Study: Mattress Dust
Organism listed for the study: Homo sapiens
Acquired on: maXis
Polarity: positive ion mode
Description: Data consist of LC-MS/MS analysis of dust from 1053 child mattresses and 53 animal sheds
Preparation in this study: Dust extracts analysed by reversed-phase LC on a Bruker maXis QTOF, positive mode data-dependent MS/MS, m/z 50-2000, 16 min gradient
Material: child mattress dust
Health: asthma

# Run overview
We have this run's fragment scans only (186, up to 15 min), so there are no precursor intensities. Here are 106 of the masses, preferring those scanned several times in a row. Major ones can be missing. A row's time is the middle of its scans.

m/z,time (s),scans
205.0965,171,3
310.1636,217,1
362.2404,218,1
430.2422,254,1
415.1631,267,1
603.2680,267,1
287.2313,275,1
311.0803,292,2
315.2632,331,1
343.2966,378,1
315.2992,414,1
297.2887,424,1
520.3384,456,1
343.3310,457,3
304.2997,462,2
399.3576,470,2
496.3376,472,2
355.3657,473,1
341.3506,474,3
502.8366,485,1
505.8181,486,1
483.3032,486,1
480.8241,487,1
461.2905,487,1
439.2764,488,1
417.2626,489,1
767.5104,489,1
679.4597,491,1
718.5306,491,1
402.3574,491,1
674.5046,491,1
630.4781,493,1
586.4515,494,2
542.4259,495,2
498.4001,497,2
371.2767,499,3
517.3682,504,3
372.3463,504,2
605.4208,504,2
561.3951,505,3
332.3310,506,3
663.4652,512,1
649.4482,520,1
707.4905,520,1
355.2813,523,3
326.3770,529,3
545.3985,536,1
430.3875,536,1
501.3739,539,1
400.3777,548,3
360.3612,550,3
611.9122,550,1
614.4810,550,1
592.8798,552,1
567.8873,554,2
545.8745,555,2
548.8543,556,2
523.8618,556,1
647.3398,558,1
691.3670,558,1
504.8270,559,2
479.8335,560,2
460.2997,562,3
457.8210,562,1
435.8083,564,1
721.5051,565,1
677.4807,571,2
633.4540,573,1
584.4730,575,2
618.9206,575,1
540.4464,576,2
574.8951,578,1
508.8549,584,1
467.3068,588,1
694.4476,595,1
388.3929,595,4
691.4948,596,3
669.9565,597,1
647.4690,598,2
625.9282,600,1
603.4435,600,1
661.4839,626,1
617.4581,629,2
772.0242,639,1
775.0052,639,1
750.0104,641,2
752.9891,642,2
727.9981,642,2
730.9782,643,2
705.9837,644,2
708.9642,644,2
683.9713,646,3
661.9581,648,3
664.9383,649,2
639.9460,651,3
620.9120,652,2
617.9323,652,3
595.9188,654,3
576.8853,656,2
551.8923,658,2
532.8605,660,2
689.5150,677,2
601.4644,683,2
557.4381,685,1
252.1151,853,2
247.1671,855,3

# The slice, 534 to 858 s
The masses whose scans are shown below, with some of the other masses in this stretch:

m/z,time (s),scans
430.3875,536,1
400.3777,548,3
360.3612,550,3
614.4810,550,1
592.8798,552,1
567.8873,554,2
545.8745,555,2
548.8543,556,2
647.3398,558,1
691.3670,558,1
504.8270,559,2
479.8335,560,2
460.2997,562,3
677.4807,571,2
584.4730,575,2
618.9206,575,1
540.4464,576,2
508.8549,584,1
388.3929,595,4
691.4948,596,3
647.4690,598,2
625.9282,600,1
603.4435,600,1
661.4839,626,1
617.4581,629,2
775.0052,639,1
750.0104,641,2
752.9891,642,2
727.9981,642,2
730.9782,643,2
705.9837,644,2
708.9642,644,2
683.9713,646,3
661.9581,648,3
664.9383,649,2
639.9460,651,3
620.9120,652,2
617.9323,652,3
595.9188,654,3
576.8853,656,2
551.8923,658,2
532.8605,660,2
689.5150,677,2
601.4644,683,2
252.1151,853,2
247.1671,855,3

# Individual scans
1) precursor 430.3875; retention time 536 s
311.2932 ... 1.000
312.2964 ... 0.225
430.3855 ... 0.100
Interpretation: [M]+ of C25H52NO4; a weak lead is bis(2-hydroxyethyl)-methyl-(2-octadecanoyloxyethyl)azanium, CCCCCCCCCCCCCCCCCC(=O)OCC[N+](C)(CCO)CCO or something close to it.
Peak formulas, by exact mass:
- 311.2932 C20H39O2+
- 430.3855 C25H52NO4+ (precursor)

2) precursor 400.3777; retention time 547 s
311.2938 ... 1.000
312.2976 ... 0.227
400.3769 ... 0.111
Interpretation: [M]+ of C24H50NO3; a weak lead is 2-hydroxyethyl-dimethyl-(2-octadecanoyloxyethyl)azanium, CCCCCCCCCCCCCCCCCC(=O)OCC[N+](C)(C)CCO or something close to it.
Peak formulas, by exact mass:
- 311.2938 C20H39O2+ loss of C4H11NO
- 400.3769 C24H50NO3+ (precursor)

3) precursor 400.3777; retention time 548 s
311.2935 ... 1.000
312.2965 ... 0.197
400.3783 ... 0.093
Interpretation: [M]+ of C24H50NO3; a weak lead is 2-hydroxyethyl-dimethyl-(2-octadecanoyloxyethyl)azanium, CCCCCCCCCCCCCCCCCC(=O)OCC[N+](C)(C)CCO or something close to it.
Peak formulas, by exact mass:
- 311.2935 C20H39O2+ loss of C4H11NO
- 400.3783 C24H50NO3+ (precursor)

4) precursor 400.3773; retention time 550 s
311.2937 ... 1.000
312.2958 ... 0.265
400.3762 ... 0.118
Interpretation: [M]+ of C24H50NO3; a weak lead is 2-hydroxyethyl-dimethyl-(2-octadecanoyloxyethyl)azanium, CCCCCCCCCCCCCCCCCC(=O)OCC[N+](C)(C)CCO or something close to it.
Peak formulas, by exact mass:
- 311.2937 C20H39O2+ loss of C4H11NO
- 400.3762 C24H50NO3+ (precursor)

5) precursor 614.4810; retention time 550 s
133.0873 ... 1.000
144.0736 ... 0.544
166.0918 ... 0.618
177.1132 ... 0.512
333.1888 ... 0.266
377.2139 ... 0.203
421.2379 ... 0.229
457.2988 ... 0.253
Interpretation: Ion formula probably C31H68NO10+.
Ranked candidates for C31H64O10 [M+NH4]+:
- CCCCCCCCCCCCCOCCOCCOCCOCCOCCOCCOCCOCCOCCO: 0.22
- other: 0.78
Peak formulas, by exact mass:
- 333.1888 C16H29O7+
- 457.2988 C21H45O10+

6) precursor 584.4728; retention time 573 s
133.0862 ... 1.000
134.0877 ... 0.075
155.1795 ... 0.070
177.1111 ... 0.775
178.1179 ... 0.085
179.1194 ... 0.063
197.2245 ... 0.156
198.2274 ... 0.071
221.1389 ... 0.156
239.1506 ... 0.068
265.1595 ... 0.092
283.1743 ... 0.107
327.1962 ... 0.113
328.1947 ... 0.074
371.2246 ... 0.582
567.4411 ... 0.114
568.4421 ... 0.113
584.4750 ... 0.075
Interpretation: Ion formula probably C30H66NO9+. Class: Organooxygen compounds.
Ranked candidates for C30H62O9 [M+NH4]+:
- CCCCCCCCCCCCCCOCCOCCOCCOCCOCCOCCOCCOCCO: 0.47
- other: 0.53
Peak formulas, by exact mass:
- 155.1795 C11H23+
- 197.2245 C14H29+
- 221.1389 C10H21O5+
- 239.1506 C10H23O6+
- 283.1743 C12H27O7+
- 328.1947 C13H30NO8+
- 371.2246 C16H35O9+
- 567.4411 C30H63O9+ loss of NH3
- 568.4421 C29H62NO9+ loss of CH4
- 584.4750 C30H66NO9+ (precursor)

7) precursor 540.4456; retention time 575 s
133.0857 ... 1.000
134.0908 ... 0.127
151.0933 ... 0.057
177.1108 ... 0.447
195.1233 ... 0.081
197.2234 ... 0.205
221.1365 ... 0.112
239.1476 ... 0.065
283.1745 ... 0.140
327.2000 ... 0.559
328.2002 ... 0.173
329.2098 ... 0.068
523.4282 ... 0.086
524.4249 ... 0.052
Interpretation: Likely formula C28H58O8 ([M+NH4]+, ion C28H62NO8+). Class: Organooxygen compounds.
Ranked candidates for C28H58O8 [M+NH4]+:
- CCCCCCCCCCCCCCOCCOCCOCCOCCOCCOCCOCCO: 0.51
- CCCCCCCCCCCCC(C)OCCOCCOCCOCCOCCOCCOCCO (in silico): 0.03
- other: 0.46
Peak formulas, by exact mass:
- 195.1233 C8H19O5+
- 239.1476 C10H23O6+
- 283.1745 C12H27O7+
- 327.2000 C14H31O8+
- 328.2002 C13H30NO8+

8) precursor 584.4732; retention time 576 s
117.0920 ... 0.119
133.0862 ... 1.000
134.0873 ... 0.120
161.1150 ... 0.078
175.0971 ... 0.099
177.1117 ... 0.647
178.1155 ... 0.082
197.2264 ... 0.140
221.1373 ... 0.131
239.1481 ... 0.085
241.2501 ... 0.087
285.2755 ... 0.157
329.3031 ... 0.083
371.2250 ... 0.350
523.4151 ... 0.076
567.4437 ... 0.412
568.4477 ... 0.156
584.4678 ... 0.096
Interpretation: [M+NH4]+ of C30H62O9; a weak lead is CCCCCCCCCCCCCCOCCOCCOCCOCCOCCOCCOCCOCCO or something close to it. Class: Organooxygen compounds.
Peak formulas, by exact mass:
- 117.0920 C6H13O2+
- 175.0971 C8H15O4+
- 197.2264 C14H29+
- 221.1373 C10H21O5+
- 239.1481 C10H23O6+
- 241.2501 C16H33O+
- 285.2755 C18H37O2+
- 371.2250 C16H35O9+
- 523.4151 C28H59O8+ loss of C2H7NO
- 567.4437 C30H63O9+ loss of NH3
- 584.4678 C30H66NO9+ (precursor)

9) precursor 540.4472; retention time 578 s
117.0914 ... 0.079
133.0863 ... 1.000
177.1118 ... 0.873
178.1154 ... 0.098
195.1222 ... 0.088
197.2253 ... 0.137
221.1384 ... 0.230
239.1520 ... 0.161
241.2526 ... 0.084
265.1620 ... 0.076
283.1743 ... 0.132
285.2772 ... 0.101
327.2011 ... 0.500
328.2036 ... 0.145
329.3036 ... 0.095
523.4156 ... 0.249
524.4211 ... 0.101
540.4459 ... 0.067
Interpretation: Likely formula C28H58O8 ([M+NH4]+, ion C28H62NO8+). Class: Organooxygen compounds. This scan alone may not settle the call.
Ranked candidates for C28H58O8 [M+NH4]+:
- CCCCCCCCCCCCCCOCCOCCOCCOCCOCCOCCOCCO: 0.36
- other: 0.64
Peak formulas, by exact mass:
- 117.0914 C6H13O2+
- 195.1222 C8H19O5+
- 197.2253 C14H29+
- 241.2526 C16H33O+
- 265.1620 C12H25O6+
- 283.1743 C12H27O7+
- 285.2772 C18H37O2+
- 327.2011 C14H31O8+
- 523.4156 C28H59O8+ loss of NH3
- 540.4459 C28H62NO8+ (precursor)

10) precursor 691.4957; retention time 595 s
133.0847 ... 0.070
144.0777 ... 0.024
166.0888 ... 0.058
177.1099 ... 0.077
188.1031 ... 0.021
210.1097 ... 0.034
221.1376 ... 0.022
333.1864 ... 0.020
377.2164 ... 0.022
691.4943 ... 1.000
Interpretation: Likely formula C35H72O11 ([M+Na]+, ion C35H72NaO11+). Another ion of the same compound would help confirm this.
Peak formulas, by exact mass:
- 221.1376 C10H21O5+
- 691.4943 C35H72NaO11+ (precursor)

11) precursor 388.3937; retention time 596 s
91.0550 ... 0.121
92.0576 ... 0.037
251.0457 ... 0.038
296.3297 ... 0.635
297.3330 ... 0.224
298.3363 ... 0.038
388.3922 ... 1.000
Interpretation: Likely N-Benzyldimethylstearyl ammonium, CCCCCCCCCCCCCCCCCC[N+](C)(C)Cc1ccccc1 or a close isomer (C27H50N, [M]+). Class: Benzene and substituted derivatives. This scan alone may not settle the call.
Peak formulas, by exact mass:
- 91.0550 C7H7+
- 296.3297 C20H42N+ loss of C7H8
- 388.3922 C27H50N+ (precursor)

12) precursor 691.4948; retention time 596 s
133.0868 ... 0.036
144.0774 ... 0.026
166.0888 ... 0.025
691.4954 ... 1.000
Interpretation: Likely formula C35H72O11 ([M+Na]+, ion C35H72NaO11+). This scan alone may not settle the call.
Ranked candidates for C35H72O11 [M+Na]+:
- CCCCCCCCCCCCCCCOCCOCCOCCOCCOCCOCCOCCOCCOCCOCCO: 0.32
- CCCCCCCCCCCCCOCCOCCOCCOCCOCCOCCOCCOCCOCCOCCOCC: 0.06
- CCCCCCCCCCCCOCC(C)OCC(C)OCC(C)OCCOCCOCCOCCOCCOCCOCCO: 0.03
- other: 0.59

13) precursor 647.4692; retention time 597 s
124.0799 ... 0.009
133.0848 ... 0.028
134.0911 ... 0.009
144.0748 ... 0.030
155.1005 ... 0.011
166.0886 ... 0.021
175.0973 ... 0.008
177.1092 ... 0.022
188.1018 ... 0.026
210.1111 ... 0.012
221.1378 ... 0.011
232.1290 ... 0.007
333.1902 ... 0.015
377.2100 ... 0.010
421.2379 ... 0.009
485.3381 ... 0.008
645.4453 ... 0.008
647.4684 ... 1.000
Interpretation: Ion formula probably C33H68NaO10+. This scan alone may not settle the call.

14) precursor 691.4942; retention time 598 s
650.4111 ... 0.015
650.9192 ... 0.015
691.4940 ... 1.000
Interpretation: Ion formula probably C35H72NaO11+. This scan alone may not settle the call.

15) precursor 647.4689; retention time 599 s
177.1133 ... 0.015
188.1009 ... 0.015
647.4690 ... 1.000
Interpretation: Ion formula probably C33H68NaO10+. This scan alone may not settle the call.

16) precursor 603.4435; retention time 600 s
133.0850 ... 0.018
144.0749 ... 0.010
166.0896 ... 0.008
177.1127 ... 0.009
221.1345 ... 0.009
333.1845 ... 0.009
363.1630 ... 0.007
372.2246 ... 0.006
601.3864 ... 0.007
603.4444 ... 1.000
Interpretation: Likely formula C31H64O9 ([M+Na]+, ion C31H64NaO9+). This scan alone may not settle the call.
Ranked candidates for C31H64O9 [M+Na]+:
- CCCCCCCCCCCCCOCCOCCOCCOCCOCCOCCOCCOCCOCC: 0.12
- CCCCCCCCCCCCCCCOCCOCCOCCOCCOCCOCCOCCOCCO: 0.04
- CCCCCCCCCCCCOCC(C)OCC(C)OCC(C)OCCOCCOCCOCCOCCO: 0.03
- other: 0.81
Peak formulas, by exact mass:
- 221.1345 C17H17+
- 333.1845 C14H30NaO7+
- 363.1630 C14H28NaO9+
- 603.4444 C31H64NaO9+ (precursor)

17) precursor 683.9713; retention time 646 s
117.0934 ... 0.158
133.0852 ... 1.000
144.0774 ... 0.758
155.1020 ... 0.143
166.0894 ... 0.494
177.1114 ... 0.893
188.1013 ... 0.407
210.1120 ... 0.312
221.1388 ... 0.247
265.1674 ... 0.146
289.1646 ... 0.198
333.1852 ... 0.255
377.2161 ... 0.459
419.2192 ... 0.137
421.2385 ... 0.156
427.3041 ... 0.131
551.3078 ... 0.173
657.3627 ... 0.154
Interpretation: Unknown.

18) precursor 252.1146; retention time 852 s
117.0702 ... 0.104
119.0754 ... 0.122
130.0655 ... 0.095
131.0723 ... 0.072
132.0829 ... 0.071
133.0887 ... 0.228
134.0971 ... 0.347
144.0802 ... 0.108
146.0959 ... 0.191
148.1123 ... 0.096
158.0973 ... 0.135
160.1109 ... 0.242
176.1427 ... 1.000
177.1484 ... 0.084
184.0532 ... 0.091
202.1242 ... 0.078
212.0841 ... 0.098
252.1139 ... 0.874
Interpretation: Formula candidates: C14H19ClNO+, score 0.36.

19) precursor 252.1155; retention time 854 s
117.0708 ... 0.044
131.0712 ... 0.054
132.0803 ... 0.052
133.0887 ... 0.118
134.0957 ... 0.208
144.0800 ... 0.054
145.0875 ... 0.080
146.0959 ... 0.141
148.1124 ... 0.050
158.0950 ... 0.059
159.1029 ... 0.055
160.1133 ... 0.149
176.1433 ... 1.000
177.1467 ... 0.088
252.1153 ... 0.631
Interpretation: Formula candidates: C12H18N3OS+, score 0.31; C14H19ClNO+, score 0.14.

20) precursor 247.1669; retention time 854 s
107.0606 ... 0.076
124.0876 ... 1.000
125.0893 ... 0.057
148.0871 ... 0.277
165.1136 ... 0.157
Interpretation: Ion formula probably C12H19N6+.
Peak formulas, by exact mass:
- 107.0606 C6H7N2+
- 124.0876 C6H10N3+
- 148.0871 C8H10N3+ loss of C4H9N3
- 165.1136 C8H13N4+ loss of C4H6N2

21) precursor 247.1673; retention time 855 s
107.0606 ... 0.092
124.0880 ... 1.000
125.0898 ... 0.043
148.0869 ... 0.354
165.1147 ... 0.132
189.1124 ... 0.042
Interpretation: Ion formula probably C12H19N6+.
Peak formulas, by exact mass:
- 107.0606 C6H7N2+
- 124.0880 C6H10N3+
- 148.0869 C8H10N3+ loss of C4H9N3
- 165.1147 C8H13N4+ loss of C4H6N2
- 189.1124 C10H13N4+ loss of C2H6N2

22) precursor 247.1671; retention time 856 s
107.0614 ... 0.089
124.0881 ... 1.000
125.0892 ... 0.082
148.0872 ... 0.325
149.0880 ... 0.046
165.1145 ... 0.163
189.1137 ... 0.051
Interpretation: Ion formula probably C12H19N6+.
Peak formulas, by exact mass:
- 107.0614 C6H7N2+
- 124.0881 C6H10N3+
- 148.0872 C8H10N3+ loss of C4H9N3
- 165.1145 C8H13N4+ loss of C4H6N2
- 189.1137 C10H13N4+ loss of C2H6N2

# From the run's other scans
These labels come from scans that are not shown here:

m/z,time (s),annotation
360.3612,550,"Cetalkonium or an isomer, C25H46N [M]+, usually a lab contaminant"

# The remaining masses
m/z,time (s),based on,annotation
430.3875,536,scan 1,"tentatively bis(2-hydroxyethyl)-methyl-(2-octadecanoyloxyethyl)azanium or an isomer, C25H52NO4 [M]+, usually a lab contaminant"
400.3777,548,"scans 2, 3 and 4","tentatively 2-hydroxyethyl-dimethyl-(2-octadecanoyloxyethyl)azanium or an isomer, C24H50NO3 [M]+, usually a lab contaminant"
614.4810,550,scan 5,tentatively C31H68NO10+
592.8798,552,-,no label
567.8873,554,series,"likely an ethoxylated polymer, in a series with steps of C2H4O"
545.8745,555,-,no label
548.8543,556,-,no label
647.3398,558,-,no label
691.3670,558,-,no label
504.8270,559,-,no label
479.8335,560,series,"likely an ethoxylated polymer, in a series with steps of C2H4O"
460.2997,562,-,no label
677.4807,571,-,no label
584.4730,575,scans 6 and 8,"tentatively CCCCCCCCCCCCCCOCCOCCOCCOCCOCCOCCOCCOCCO or an isomer, C30H62O9 [M+NH4]+, usually a lab contaminant"
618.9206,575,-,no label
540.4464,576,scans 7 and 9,probably C28H58O8 [M+NH4]+
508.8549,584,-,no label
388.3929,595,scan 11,"likely N-Benzyldimethylstearyl ammonium or an isomer, C27H50N [M]+, usually a lab contaminant"
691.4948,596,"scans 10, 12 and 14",probably C35H72O11 [M+Na]+
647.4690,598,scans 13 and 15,tentatively C33H68NaO10+
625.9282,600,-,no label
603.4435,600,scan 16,probably C31H64O9 [M+Na]+
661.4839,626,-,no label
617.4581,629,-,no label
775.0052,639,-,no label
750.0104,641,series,"likely an ethoxylated polymer, in a series with steps of C2H4O"
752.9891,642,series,"likely an ethoxylated polymer, in a series with steps of C2H4O"
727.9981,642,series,"likely an ethoxylated polymer, in a series with steps of C2H4O"
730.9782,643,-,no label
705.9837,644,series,"likely an ethoxylated polymer, in a series with steps of C2H4O"
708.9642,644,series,"likely an ethoxylated polymer, in a series with steps of C2H4O"
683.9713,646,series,"likely an ethoxylated polymer, in a series with steps of C2H4O"
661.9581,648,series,"likely an ethoxylated polymer, in a series with steps of C2H4O"
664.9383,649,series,"likely an ethoxylated polymer, in a series with steps of C2H4O"
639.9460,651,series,"likely an ethoxylated polymer, in a series with steps of C2H4O"
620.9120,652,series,"likely an ethoxylated polymer, in a series with steps of C2H4O"
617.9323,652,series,"likely an ethoxylated polymer, in a series with steps of C2H4O"
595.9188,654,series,"likely an ethoxylated polymer, in a series with steps of C2H4O"
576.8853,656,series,"likely an ethoxylated polymer, in a series with steps of C2H4O"
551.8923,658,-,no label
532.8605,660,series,"likely an ethoxylated polymer, in a series with steps of C2H4O"
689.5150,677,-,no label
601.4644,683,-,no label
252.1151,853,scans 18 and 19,no label
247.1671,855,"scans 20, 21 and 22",tentatively C12H19N6+